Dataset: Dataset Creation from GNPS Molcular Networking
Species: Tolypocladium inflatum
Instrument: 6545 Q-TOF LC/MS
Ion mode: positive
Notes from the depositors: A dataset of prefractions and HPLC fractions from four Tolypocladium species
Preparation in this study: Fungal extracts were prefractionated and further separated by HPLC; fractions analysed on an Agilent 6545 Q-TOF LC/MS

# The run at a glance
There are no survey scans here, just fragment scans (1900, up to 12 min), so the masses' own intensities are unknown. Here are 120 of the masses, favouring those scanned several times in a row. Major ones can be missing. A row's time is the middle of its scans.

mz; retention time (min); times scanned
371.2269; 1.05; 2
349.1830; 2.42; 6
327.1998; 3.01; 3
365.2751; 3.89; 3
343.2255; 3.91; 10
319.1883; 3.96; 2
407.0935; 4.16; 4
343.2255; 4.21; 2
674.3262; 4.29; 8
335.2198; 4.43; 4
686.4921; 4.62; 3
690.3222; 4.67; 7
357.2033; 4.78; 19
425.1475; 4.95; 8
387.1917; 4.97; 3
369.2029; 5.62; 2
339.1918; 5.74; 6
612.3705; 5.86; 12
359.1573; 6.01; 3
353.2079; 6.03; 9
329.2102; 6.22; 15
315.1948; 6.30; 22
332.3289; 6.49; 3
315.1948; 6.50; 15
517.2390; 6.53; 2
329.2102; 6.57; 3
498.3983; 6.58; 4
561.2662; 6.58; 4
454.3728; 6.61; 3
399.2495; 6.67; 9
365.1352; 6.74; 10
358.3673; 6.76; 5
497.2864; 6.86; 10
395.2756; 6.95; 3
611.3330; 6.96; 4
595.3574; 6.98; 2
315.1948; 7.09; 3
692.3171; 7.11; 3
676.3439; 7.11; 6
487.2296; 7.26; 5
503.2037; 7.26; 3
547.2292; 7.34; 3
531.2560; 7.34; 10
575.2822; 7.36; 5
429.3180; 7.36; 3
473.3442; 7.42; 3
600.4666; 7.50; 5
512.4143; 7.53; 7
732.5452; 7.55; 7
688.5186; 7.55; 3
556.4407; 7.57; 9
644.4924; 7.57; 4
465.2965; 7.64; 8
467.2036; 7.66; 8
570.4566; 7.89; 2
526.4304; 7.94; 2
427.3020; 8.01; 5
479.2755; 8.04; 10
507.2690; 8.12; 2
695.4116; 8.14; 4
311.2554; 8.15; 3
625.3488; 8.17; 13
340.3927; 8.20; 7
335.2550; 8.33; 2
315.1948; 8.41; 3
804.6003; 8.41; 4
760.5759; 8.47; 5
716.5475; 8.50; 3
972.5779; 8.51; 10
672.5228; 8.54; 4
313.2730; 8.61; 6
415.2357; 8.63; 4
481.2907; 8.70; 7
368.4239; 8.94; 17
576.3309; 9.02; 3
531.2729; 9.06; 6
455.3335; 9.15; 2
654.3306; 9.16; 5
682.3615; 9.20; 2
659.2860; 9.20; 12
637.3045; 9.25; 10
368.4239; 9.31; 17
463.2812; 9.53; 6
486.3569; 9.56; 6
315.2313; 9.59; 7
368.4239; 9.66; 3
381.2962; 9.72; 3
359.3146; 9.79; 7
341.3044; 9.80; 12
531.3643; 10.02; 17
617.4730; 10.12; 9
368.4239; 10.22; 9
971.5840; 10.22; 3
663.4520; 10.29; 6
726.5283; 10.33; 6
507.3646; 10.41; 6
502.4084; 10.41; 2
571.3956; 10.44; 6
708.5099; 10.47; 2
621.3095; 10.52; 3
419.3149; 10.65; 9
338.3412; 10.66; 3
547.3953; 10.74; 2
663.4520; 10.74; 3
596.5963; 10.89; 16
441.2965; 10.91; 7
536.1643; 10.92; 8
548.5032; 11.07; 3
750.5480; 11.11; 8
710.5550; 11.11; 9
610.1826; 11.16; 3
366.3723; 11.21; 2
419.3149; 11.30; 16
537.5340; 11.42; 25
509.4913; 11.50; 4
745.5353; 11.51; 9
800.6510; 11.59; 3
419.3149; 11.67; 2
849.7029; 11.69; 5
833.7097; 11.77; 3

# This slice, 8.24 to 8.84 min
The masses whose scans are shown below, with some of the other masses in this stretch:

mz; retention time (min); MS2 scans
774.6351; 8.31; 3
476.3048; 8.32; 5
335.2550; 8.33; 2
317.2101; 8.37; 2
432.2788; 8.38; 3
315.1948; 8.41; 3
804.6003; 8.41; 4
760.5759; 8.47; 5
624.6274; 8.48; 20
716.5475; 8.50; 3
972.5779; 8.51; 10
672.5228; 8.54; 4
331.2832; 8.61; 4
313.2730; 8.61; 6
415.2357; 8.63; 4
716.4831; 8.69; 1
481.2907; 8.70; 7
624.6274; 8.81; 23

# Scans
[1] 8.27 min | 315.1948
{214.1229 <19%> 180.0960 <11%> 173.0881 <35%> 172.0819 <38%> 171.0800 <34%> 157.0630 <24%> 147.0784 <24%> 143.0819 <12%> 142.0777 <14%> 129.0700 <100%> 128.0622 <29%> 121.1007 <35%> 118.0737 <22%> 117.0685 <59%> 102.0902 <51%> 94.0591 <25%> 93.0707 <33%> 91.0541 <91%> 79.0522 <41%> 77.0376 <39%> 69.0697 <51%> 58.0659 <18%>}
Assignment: Composition C20H27O3+; not identified further.
Possible structures for C20H26O3 [M+H]+ (probability): C=CCC1=C(C)C(OC(=O)C2C(C=CC(C)=O)C2(C)C)CC1=C 0.30; C#CC1(O)CCC2C3CCC4=CC(=O)CCC4(O)C3CCC21C 0.10; C#CC1(O)CCC2C3CCC4=CC(=O)CCC4C3(O)CCC21C 0.06; other 0.54

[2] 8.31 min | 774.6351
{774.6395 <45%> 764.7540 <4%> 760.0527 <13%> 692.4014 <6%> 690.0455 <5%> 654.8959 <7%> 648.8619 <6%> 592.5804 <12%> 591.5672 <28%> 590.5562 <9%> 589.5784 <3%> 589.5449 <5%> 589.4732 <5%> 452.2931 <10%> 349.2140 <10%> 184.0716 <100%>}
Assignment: Lipid: PC O-36:1 (C44H88NO7P, [M+H]+).

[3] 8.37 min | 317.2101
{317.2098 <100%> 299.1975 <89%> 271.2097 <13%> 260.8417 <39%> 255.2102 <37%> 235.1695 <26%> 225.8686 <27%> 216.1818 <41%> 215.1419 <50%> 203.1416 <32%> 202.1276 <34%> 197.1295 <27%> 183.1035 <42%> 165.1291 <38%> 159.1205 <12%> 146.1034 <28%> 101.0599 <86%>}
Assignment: Tentative composition C20H29O3+.

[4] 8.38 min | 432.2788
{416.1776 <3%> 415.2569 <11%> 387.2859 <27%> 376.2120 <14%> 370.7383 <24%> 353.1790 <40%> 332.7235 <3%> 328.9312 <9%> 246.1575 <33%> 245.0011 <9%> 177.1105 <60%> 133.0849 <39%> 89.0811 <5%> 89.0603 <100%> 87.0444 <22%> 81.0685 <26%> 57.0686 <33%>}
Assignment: Tentative composition C18H42NO10+. A better scan would help confirm this.

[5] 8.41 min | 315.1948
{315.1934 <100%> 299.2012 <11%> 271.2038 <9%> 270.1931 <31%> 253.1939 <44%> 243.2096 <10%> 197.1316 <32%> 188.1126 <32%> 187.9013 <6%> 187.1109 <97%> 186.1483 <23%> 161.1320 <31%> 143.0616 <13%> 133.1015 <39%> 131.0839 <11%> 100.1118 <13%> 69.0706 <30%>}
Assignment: Tentative composition C20H27O3+.
Possible structures for C20H26O3 [M+H]+ (probability): CC(C)c1ccc2c(c1)C(=O)CC1C(C)(C(=O)O)CCCC21C 0.31; COC(=O)C1(C)CCCC2(C)c3cc(C(C)=O)ccc3CCC12 0.07; Taxodione, CC(C)C1=CC2=CC(=O)C3C(C)(C)CCCC3(C)C2=C(O)C1=O 0.03; other 0.59

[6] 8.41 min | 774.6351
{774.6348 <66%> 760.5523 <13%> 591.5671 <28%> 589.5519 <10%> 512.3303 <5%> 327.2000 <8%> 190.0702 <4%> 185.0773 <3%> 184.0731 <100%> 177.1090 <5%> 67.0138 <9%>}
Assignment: [M+H]+ of PC O-36:1, C44H88NO7P (rule-based lipid annotation).

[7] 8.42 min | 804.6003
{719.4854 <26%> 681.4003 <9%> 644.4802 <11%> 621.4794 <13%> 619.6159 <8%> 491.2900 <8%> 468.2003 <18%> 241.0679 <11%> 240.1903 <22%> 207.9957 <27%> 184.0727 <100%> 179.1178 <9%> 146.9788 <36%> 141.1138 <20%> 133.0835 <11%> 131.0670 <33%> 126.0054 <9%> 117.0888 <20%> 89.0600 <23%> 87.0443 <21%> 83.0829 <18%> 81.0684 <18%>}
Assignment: Small ions: 89.0600 C4H9O2+, 87.0443 C4H7O2+.

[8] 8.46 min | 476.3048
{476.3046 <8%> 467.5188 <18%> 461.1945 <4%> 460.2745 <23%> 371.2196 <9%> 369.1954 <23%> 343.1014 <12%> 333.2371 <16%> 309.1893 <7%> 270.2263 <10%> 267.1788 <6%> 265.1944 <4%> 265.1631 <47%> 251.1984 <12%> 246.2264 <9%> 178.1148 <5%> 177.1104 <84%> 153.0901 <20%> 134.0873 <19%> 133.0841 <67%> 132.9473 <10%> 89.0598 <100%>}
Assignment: Tentative composition C20H46NO11+.

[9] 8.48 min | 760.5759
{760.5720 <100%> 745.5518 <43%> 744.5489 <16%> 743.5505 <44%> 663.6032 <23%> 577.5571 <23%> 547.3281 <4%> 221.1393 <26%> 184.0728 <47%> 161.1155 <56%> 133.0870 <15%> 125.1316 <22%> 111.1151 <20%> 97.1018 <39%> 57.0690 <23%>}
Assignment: Neutral losses: NH3 to 743.5505. Small ions: 125.1316 C9H17+, 97.1018 C7H13+, 57.0690 C4H9+.

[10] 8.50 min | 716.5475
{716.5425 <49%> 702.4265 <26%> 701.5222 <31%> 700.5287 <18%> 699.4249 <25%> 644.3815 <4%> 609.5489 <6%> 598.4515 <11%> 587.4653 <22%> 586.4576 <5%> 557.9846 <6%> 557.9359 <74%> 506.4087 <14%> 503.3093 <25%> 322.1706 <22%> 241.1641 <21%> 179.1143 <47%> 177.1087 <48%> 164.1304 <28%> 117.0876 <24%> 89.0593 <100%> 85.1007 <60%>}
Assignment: Tentative composition C36H78NO12+. A better scan would help confirm this.

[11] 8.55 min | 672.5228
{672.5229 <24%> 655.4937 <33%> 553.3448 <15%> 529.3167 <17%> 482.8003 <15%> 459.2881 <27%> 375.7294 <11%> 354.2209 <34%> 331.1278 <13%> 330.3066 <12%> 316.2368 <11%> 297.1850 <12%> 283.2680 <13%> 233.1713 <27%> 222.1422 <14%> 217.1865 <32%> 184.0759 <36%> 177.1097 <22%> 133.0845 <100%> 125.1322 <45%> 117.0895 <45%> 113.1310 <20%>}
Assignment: Neutral losses: NH3 to 655.4937. Small ions: 125.1322 C9H17+.

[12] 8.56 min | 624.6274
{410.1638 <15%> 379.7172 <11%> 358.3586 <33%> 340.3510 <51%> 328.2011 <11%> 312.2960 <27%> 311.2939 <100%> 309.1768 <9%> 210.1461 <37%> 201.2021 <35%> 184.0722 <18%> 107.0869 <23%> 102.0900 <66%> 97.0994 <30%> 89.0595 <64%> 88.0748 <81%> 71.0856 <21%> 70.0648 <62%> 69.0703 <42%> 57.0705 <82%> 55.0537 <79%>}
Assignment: Composition C40H82NO3+; not identified further. Likely class: Fatty Acyls.
Possible structures for C40H81NO3 [M+H]+ (probability): 2-[2-hydroxyethyl(octadecyl)amino]ethyl octadecanoate, CCCCCCCCCCCCCCCCCCN(CCO)CCOC(=O)CCCCCCCCCCCCCCCCC 0.45; other 0.55

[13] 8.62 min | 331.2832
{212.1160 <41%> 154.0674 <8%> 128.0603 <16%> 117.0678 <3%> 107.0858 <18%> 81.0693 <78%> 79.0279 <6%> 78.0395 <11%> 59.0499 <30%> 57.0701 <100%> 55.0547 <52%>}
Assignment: Tentative composition C19H39O4+.
Possible structures for C19H38O4 [M+H]+ (probability): methyl 9,10-dihydroxyoctadecanoate, CCCCCCCCC(O)C(O)CCCCCCCC(=O)OC 0.12; other 0.88

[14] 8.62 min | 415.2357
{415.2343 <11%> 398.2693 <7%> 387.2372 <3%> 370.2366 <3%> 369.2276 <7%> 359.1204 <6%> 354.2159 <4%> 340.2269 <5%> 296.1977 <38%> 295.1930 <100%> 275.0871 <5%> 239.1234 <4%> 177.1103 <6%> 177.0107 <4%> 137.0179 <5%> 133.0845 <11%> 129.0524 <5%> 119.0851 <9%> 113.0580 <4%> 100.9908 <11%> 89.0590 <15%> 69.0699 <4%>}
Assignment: Small ions: 119.0851 C9H11+, 89.0590 C4H9O2+.

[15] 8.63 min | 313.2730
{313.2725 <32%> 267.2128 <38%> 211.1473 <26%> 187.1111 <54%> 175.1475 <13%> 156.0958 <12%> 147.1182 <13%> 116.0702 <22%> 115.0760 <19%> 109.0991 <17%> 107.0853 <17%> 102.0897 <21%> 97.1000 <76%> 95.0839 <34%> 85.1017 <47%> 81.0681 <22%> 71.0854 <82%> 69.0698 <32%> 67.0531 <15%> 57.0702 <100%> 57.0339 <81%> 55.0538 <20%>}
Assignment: Composition C19H37O3+; not identified further. A better scan would help confirm this.

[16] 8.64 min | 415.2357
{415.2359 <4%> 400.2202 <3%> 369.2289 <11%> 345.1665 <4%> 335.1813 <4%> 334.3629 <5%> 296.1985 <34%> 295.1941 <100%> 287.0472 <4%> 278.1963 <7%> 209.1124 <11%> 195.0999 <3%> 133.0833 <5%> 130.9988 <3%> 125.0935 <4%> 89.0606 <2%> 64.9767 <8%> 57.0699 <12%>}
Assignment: Neutral losses: CH2O2 to 369.2289. Small ions: 57.0699 C4H9+.

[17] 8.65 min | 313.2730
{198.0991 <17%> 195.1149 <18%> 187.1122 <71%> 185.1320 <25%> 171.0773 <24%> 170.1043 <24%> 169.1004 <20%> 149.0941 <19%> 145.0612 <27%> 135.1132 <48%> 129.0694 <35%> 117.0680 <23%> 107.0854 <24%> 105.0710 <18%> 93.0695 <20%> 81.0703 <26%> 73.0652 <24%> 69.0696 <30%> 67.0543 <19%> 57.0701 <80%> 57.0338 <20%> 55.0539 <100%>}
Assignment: Tentative composition C19H37O3+. Much of the strong signal is not assigned to this ion.

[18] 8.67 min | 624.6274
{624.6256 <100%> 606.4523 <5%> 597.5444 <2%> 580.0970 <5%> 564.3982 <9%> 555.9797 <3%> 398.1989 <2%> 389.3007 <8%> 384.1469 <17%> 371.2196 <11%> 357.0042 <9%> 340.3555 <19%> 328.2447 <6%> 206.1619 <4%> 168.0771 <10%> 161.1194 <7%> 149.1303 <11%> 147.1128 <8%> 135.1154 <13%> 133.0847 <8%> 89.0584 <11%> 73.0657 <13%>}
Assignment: Tentative composition C40H82NO3+. A better scan would help confirm this.

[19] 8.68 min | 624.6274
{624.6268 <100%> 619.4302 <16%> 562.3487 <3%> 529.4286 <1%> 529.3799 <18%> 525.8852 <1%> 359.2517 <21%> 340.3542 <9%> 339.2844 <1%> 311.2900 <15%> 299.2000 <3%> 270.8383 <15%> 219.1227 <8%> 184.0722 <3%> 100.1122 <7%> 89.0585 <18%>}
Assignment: Composition C40H82NO3+; not identified further. A better scan would help confirm this.

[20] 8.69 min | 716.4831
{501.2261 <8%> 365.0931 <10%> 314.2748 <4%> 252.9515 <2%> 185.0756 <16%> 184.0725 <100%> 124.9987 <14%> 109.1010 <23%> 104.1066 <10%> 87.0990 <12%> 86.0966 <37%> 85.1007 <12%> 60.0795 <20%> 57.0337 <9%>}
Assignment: Small ions: 109.1010 C8H13+, 104.1066 C5H14NO+, 86.0966 C5H12N+, 85.1007 C6H13+, 57.0337 C3H5O+.

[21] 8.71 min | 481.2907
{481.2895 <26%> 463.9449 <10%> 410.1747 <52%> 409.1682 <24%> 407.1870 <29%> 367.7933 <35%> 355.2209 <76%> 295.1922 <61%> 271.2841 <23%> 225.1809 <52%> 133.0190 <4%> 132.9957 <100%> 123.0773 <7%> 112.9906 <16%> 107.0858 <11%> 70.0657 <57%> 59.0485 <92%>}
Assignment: Small ions: 107.0858 C8H11+, 70.0657 C4H8N+, 59.0485 C3H7O+.

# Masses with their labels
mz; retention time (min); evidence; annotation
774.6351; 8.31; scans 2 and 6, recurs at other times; PC O-36:1, C44H88NO7P [M+H]+ (perhaps background, or a peak's tail)
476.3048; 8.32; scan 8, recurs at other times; tentatively C20H46NO11+ (perhaps background, or a peak's tail)
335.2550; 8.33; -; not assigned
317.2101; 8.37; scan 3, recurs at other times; tentatively C20H29O3+ (perhaps background, or a peak's tail)
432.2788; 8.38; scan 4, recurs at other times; tentatively C18H42NO10+ (perhaps background, or a peak's tail)
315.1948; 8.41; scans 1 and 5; C20H27O3+
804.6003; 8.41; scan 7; not assigned
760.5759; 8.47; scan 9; not assigned
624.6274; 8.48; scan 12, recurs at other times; C40H82NO3+ (perhaps background, or a peak's tail)
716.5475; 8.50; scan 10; tentatively C36H78NO12+
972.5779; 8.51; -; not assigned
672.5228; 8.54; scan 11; not assigned
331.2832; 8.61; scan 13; tentatively C19H39O4+
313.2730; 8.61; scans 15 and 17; probably C19H37O3+
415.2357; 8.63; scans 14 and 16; not assigned
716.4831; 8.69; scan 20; not assigned
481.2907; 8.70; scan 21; not assigned
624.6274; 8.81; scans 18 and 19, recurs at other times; tentatively C40H82NO3+ (perhaps background, or a peak's tail)